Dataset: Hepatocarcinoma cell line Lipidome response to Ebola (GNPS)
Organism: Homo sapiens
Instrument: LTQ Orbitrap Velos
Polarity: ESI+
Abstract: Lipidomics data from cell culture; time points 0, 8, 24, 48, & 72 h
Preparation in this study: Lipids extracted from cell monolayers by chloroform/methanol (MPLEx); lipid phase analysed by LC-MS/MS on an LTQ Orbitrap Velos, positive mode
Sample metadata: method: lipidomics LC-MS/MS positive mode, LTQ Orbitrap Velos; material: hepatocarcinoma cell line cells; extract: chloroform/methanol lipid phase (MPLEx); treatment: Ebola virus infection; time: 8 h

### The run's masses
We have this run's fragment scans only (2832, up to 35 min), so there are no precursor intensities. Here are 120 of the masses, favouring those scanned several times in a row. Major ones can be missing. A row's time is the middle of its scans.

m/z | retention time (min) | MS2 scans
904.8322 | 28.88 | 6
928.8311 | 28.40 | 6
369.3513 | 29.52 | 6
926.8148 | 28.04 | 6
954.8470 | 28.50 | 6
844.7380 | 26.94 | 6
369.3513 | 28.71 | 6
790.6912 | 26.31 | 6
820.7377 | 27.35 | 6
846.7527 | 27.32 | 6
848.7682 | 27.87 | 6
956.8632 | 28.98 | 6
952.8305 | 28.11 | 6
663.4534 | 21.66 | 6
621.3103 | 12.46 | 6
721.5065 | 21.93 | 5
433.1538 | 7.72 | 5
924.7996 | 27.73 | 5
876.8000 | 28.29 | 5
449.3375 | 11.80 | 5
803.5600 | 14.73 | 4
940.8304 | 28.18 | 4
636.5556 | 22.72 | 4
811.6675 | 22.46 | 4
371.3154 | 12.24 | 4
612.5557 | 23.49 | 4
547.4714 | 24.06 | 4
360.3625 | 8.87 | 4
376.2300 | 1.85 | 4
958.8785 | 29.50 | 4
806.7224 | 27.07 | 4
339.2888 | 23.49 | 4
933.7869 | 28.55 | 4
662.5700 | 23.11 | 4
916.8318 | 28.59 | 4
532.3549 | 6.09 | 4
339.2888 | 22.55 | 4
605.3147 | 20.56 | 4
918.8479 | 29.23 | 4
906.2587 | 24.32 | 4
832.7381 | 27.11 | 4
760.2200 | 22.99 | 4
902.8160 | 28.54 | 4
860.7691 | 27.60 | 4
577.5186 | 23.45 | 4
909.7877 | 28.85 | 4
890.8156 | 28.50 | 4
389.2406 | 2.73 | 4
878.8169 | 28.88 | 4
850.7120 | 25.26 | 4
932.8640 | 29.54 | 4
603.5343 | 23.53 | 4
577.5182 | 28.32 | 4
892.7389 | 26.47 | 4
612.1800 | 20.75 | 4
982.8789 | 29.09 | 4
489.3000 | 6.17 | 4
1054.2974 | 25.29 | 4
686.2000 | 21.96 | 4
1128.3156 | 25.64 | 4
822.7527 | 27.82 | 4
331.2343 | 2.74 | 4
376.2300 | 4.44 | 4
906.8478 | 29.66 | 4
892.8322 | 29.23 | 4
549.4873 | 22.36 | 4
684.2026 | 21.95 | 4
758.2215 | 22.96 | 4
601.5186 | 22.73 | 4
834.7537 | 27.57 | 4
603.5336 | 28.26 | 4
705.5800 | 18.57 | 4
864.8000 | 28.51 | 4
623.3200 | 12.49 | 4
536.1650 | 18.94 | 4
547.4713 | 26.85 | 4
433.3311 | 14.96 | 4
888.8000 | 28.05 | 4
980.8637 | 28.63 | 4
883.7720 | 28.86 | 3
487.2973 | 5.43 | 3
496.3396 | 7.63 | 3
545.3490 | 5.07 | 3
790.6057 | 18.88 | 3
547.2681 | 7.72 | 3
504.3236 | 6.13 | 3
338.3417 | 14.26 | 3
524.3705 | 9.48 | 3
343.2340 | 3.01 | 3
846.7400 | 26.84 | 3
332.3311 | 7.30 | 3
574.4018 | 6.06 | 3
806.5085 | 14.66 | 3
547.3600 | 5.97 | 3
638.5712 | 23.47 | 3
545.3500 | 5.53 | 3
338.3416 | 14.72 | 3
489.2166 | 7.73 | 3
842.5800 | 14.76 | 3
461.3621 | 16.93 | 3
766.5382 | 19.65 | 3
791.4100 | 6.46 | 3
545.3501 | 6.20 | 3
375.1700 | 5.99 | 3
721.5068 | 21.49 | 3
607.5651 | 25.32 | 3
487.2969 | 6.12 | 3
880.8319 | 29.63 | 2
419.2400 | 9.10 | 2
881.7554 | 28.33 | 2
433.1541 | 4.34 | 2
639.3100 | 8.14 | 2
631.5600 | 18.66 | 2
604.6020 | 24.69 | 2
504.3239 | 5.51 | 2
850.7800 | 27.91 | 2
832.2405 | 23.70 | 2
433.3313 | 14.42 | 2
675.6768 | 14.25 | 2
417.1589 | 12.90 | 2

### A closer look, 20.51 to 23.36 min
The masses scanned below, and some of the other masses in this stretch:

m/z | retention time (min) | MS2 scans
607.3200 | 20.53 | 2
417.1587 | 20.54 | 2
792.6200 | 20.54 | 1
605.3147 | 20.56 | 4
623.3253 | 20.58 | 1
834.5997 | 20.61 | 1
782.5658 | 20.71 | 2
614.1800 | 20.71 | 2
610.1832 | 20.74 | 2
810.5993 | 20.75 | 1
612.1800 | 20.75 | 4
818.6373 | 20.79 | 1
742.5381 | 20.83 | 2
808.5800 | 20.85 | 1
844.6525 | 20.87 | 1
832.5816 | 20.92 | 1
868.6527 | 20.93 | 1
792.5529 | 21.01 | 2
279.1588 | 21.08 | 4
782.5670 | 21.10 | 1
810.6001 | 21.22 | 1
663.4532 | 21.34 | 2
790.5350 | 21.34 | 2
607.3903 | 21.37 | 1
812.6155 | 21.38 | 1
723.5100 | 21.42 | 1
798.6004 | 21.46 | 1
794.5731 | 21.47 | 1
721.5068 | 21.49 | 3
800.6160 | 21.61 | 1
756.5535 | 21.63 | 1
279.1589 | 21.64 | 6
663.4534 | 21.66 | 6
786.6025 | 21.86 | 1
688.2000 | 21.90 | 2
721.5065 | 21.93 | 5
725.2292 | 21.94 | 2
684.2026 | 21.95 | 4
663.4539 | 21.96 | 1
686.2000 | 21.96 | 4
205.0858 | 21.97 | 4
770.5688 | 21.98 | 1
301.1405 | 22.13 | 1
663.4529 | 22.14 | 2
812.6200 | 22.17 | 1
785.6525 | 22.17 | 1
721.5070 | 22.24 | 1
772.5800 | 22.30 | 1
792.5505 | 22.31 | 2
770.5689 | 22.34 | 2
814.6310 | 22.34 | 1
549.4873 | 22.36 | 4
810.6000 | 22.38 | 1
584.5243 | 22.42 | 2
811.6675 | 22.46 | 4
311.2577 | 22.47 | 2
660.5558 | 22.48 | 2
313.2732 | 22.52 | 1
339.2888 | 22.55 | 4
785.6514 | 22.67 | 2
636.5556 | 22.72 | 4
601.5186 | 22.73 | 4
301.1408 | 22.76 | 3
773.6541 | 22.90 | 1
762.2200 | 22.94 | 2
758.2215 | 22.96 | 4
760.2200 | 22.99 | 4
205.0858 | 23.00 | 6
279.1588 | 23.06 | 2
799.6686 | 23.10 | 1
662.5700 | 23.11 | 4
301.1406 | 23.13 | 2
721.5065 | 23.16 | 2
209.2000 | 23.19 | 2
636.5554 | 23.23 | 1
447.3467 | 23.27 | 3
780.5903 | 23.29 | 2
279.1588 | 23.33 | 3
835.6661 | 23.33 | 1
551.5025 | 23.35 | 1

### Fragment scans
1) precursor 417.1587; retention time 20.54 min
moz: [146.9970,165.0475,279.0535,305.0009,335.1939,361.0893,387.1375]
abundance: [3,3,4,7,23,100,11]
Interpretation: Best ion formula, uncertain: C22H26ClN2O4+. A better scan would help confirm this. Much of the strong signal is not assigned to this ion.

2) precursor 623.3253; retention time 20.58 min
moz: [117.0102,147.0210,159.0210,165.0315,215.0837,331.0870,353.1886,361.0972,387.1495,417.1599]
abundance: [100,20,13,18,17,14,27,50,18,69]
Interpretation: Best ion formula, uncertain: C33H53O7P2+. Another ion of the same compound would help confirm this. Confidence 0.87.
Peak assignments: 147.0210 C5H8O3P+; 159.0210 C6H8O3P+; 165.0315 C5H10O4P+; 215.0837 C10H16O3P+; 331.0870 C14H21O5P2+; 353.1886 C19H30O4P+; 361.0972 C15H23O6P2+; 387.1495 C18H29O5P2+; 417.1599 C19H31O6P2+

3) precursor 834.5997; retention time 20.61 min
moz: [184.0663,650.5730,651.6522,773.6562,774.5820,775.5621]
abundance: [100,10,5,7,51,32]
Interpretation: Best ion formula, uncertain: C48H85NO8P+.

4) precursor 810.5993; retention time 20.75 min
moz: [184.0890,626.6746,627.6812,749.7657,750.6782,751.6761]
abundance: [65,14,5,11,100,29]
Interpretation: Best ion formula, uncertain: C46H85NO8P+. A better scan would help confirm this. Much of the strong signal is not assigned to this ion.

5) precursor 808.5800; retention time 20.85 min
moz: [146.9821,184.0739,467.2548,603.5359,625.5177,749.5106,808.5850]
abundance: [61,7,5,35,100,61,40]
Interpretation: Best ion formula, uncertain: C44H84NNaO8P+. Confidence 0.64. Class: Glycerophospholipids.
Peak assignments: 146.9821 C2H5NaO4P+; 467.2548 C23H41NaO6P+; 603.5359 C39H71O4+; 749.5106 C41H75NaO8P+ loss of C3H9N; 808.5850 C44H84NNaO8P+ precursor

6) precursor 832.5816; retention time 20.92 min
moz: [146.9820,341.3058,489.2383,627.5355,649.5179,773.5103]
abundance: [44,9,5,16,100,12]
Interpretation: A weak lead: PC 38:4, C46H84NO8P, [M+Na]+. Confidence 0.50.
Peak assignments: 146.9820 C2H5NaO4P+; 341.3058 C21H41O3+; 489.2383 C25H39NaO6P+; 773.5103 C43H75NaO8P+ loss of C3H9N

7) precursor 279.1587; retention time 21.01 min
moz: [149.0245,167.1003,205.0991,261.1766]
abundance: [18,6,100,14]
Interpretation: Composition C16H23O4+; not identified further. A better scan would help confirm this. Much of the strong signal is not assigned to this ion.

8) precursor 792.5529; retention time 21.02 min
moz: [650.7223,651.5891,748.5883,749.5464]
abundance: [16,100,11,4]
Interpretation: Best ion formula, uncertain: C45H79NO8P+. Confidence 0.74.

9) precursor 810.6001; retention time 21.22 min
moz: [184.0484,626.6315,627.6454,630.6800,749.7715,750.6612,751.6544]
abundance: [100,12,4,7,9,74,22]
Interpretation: Best ion formula, uncertain: C46H85NO8P+. A better scan would help confirm this.

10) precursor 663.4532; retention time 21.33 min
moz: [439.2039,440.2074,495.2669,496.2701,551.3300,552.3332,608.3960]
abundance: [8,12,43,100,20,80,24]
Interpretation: [M+H]+ of C42H63O4P, probably Tris(2,4-di-tert-butylphenyl)phosphate, CC(C)(C)c1ccc(OP(=O)(Oc2ccc(C(C)(C)C)cc2C(C)(C)C)Oc2ccc(C(C)(C)C)cc2C(C)(C)C)c(C(C)(C)C)c1.

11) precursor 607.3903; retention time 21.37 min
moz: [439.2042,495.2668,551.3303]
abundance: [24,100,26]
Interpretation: Ion C38H56O4P+, likely [M+H]+ of C38H55O4P; structure open. Confidence 0.88. Class: Organic phosphoric acids and derivatives.
Peak assignments: 439.2042 C26H32O4P+ loss of C12H24; 495.2668 C30H40O4P+ loss of C8H16; 551.3303 C34H48O4P+ loss of C4H8
Ranked candidates for C38H55O4P [M+H]+: CC(C)(C)c1ccc(OP(=O)(Oc2ccc(C(C)(C)C)cc2C(C)(C)C)Oc2ccc(C(C)(C)C)cc2C(C)(C)C)cc1 (in silico) 16%; (2-tert-butylphenyl) bis(2,4-ditert-butylphenyl) phosphate, CC(C)(C)c1ccc(OP(=O)(Oc2ccccc2C(C)(C)C)Oc2ccc(C(C)(C)C)cc2C(C)(C)C)c(C(C)(C)C)c1 4%; none of these 80%

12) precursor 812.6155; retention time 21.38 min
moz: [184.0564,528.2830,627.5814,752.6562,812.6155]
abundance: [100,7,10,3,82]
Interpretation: Best ion formula, uncertain: C46H87NO8P+. A better scan would help confirm this.

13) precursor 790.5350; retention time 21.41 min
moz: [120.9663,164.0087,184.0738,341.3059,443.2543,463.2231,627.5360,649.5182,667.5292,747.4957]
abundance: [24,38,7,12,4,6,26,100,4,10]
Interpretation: Best ion formula, uncertain: C43H78NNaO8P+. Confidence 0.82. Class: Glycerophospholipids.
Peak assignments: 164.0087 C2H8NNaO4P+; 341.3059 C21H41O3+; 463.2231 C23H37NaO6P+; 627.5360 C41H71O4+ loss of C2H7NNaO4P; 747.4957 C41H73NaO8P+ loss of C2H5N

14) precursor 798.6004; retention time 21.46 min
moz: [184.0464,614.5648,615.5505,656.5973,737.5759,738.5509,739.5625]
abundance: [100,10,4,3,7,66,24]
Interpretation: Composition C45H85NO8P+; not identified further. A better scan would help confirm this.

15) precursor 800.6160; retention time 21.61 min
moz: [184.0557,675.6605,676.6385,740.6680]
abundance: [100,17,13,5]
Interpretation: Best ion formula, uncertain: C45H87NO8P+. Much of the strong signal is not assigned to this ion.

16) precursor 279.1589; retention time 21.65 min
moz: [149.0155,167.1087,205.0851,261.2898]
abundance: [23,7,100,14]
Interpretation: Composition C16H23O4+; not identified further. A better scan would help confirm this.

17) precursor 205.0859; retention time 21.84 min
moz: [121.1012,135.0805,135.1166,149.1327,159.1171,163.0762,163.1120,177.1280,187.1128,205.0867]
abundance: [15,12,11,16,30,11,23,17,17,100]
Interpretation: Best ion formula, uncertain: C12H13O3+. A better scan would help confirm this.

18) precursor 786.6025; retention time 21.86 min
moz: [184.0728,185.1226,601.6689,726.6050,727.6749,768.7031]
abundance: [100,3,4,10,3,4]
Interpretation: Lipid: PC 36:2 (C44H84NO8P, [M+H]+).
Peak assignments: 184.0728 C5H15NO4P+

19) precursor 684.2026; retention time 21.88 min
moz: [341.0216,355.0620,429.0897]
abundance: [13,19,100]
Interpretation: Likely siloxane background ion. A better scan would help confirm this. Confidence 0.93.

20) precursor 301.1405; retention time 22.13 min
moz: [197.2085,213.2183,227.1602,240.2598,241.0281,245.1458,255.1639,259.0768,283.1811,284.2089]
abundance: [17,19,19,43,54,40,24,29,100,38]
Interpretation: Best ion formula, uncertain: C16H22NaO4+. Much of the strong signal is not assigned to this ion.

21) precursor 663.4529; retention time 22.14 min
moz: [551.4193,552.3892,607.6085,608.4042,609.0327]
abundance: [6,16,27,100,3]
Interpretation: Composition C42H64O4P+; not identified further. A better scan would help confirm this.

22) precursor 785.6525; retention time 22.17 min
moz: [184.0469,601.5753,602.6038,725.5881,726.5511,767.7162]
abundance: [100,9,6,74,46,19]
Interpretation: Best ion formula, uncertain: C45H90N2O6P+.

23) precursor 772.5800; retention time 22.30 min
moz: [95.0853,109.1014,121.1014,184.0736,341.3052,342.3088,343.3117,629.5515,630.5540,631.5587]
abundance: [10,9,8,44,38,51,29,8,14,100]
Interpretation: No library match. Formula: undetermined. By mass alone: 121.1014 C9H13+, 109.1014 C8H13+, 95.0853 C7H11+.

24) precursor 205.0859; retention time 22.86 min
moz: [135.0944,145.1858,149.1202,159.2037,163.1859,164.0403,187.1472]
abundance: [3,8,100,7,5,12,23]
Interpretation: Best ion formula, uncertain: C12H13O3+. A better scan would help confirm this. Much of the strong signal is not assigned to this ion.

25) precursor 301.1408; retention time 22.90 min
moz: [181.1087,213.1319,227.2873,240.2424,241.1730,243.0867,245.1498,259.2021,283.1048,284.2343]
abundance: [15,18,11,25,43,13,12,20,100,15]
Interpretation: Composition C16H22NaO4+; not identified further. Another ion of the same compound would help confirm this. Much of the strong signal is not assigned to this ion.

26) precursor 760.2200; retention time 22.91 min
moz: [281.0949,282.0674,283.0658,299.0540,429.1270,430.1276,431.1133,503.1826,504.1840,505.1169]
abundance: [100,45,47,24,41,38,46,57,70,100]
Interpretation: Likely siloxane background ion. A better scan would help confirm this. Confidence 0.93.

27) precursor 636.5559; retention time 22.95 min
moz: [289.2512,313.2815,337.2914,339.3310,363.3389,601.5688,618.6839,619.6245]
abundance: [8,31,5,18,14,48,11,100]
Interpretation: Best ion formula, uncertain: C39H74NO5+. A better scan would help confirm this. Much of the strong signal is not assigned to this ion.

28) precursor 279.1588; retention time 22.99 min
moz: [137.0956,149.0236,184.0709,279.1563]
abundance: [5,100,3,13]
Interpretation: Ion C16H23O4+, likely [M+H]+ of C16H22O4; structure open. Confidence 0.82. Class: Benzene and substituted derivatives.
Peak assignments: 137.0956 C9H13O+ loss of C7H10O3; 149.0236 C8H5O3+ loss of C8H18O; 279.1563 C16H23O4+ precursor

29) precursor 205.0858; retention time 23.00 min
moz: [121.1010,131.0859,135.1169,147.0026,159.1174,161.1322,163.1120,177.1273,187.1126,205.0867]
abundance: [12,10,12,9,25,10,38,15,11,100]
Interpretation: Composition C12H13O3+; not identified further. A better scan would help confirm this.

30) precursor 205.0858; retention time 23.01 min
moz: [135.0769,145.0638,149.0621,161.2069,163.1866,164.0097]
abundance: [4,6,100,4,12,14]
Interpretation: Composition C12H13O3+; not identified further. A better scan would help confirm this. Much of the strong signal is not assigned to this ion.

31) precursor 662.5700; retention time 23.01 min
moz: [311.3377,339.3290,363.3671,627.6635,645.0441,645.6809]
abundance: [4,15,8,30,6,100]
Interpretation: Composition C41H76NO5+; not identified further. A better scan would help confirm this. Much of the strong signal is not assigned to this ion.

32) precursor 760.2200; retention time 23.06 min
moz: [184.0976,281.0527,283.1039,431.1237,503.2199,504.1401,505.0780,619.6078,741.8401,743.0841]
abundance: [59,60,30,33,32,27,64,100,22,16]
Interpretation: Likely siloxane background ion. A better scan would help confirm this. Confidence 0.93.

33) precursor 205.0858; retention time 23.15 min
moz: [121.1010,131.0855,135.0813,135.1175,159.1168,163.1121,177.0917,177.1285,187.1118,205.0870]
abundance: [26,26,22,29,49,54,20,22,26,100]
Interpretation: Composition C12H13O3+; not identified further. A better scan would help confirm this.

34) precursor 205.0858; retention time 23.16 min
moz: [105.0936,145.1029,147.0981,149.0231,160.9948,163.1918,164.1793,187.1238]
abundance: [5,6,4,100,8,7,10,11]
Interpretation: Ion C12H13O3+, likely [M+H]+ of C12H12O3; structure open. Confidence 0.70.
Peak assignments: 149.0231 C8H5O3+ loss of C4H8

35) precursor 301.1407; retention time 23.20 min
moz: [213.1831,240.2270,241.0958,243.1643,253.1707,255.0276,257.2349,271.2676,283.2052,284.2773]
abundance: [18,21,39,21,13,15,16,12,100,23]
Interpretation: Composition C16H22NaO4+; not identified further. Another ion of the same compound would help confirm this. Much of the strong signal is not assigned to this ion.

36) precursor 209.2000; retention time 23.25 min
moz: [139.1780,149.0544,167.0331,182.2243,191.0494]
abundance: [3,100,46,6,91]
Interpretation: Likely siloxane background ion. A better scan would help confirm this. Confidence 0.93.

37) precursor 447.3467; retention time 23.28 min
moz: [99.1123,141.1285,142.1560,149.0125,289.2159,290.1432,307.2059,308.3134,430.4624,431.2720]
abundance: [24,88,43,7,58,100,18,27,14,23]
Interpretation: Best ion formula, uncertain: C28H47O4+. Much of the strong signal is not assigned to this ion.

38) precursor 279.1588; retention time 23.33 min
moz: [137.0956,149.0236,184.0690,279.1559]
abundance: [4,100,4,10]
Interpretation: [M+H]+ of C16H22O4; a weak lead is Dibutyl phthalate, CCCCOC(=O)c1ccccc1C(=O)OCCCC or something close to it. Confidence 0.51. Class: Benzene and substituted derivatives.
Peak assignments: 149.0236 C8H5O3+ loss of C8H18O

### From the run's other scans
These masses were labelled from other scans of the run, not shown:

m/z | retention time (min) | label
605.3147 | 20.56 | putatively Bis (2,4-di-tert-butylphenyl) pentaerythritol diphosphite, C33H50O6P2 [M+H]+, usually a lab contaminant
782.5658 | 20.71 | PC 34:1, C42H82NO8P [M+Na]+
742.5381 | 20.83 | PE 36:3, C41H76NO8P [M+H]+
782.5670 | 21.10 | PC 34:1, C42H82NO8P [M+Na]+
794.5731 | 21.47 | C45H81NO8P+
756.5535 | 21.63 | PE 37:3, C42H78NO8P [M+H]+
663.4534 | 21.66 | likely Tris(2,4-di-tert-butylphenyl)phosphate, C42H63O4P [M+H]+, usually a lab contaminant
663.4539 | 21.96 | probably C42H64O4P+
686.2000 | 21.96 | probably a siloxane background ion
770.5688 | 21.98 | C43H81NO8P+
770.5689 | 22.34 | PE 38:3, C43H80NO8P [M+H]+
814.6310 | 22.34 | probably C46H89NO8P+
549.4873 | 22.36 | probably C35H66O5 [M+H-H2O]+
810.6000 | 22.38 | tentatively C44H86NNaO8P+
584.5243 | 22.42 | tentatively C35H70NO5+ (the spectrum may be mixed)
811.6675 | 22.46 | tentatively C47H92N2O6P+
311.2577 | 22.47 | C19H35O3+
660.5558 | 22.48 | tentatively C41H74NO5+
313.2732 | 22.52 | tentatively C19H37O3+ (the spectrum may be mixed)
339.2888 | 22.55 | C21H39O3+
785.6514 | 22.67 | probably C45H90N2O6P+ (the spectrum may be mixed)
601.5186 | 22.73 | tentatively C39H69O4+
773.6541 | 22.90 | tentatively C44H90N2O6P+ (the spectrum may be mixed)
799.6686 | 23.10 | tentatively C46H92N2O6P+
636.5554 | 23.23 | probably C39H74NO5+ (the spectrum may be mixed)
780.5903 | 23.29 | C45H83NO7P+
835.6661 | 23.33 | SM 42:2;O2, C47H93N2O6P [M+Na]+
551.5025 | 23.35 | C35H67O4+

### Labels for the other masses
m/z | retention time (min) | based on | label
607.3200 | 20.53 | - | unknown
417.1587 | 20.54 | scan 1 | tentatively C22H26ClN2O4+ (the spectrum may be mixed)
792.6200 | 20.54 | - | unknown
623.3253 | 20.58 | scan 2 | tentatively C33H53O7P2+
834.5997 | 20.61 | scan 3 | tentatively C48H85NO8P+
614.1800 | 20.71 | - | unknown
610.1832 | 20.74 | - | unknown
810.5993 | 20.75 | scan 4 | tentatively C46H85NO8P+ (the spectrum may be mixed)
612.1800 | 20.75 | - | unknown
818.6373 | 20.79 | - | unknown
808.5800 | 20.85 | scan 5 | tentatively C44H84NNaO8P+
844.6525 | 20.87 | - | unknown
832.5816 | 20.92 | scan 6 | tentatively PC 38:4, C46H84NO8P [M+Na]+
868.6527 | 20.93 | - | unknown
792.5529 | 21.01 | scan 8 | tentatively C45H79NO8P+
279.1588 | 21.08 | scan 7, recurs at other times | probably C16H23O4+ (the spectrum may be mixed) (perhaps background, or a peak's tail)
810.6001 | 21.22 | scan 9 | tentatively C46H85NO8P+
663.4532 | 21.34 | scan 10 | likely Tris(2,4-di-tert-butylphenyl)phosphate, C42H63O4P [M+H]+, usually a lab contaminant
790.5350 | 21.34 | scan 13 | tentatively C43H78NNaO8P+
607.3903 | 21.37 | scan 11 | probably C38H55O4P [M+H]+
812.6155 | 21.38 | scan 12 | tentatively C46H87NO8P+
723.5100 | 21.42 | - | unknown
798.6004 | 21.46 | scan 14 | probably C45H85NO8P+
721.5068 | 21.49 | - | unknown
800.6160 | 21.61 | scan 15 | tentatively C45H87NO8P+ (the spectrum may be mixed)
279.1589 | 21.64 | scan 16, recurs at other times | probably C16H23O4+ (perhaps background, or a peak's tail)
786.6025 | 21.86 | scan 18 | PC 36:2, C44H84NO8P [M+H]+
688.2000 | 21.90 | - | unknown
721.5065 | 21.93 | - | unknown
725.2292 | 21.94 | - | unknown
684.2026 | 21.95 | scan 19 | probably a siloxane background ion
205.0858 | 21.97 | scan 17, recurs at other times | tentatively C12H13O3+ (perhaps background, or a peak's tail)
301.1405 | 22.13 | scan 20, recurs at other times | tentatively C16H22NaO4+ (the spectrum may be mixed) (perhaps background, or a peak's tail)
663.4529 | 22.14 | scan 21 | probably C42H64O4P+
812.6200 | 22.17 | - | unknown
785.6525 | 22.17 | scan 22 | tentatively C45H90N2O6P+
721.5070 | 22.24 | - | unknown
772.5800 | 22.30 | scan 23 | unknown
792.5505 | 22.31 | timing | probably [M+Na]+ of the molecule that gives 770.5689 (PE 38:3)
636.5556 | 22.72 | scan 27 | tentatively C39H74NO5+ (the spectrum may be mixed)
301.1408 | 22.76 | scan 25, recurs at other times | probably C16H22NaO4+ (the spectrum may be mixed) (perhaps background, or a peak's tail)
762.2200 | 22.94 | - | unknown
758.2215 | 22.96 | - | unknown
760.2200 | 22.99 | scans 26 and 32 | probably a siloxane background ion
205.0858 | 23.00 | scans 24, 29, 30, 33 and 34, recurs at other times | probably C12H12O3 [M+H]+ (perhaps background, or a peak's tail)
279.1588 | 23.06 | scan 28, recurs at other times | probably C16H22O4 [M+H]+ (perhaps background, or a peak's tail)
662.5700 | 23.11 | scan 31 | probably C41H76NO5+ (the spectrum may be mixed)
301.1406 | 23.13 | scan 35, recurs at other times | probably C16H22NaO4+ (the spectrum may be mixed) (perhaps background, or a peak's tail)
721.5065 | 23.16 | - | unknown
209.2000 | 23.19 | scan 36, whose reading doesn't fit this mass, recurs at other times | unknown (perhaps background, or a peak's tail)
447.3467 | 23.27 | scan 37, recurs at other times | tentatively C28H47O4+ (the spectrum may be mixed) (perhaps background, or a peak's tail)
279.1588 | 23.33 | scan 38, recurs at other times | tentatively Dibutyl phthalate or an isomer, C16H22O4 [M+H]+, usually a lab contaminant (perhaps background, or a peak's tail)

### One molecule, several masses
- At 22.34 min, 2 masses probably come from one molecule, PE 38:3 (C43H80NO8P): 770.5689 [M+H]+ and 792.5505 [M+Na]+.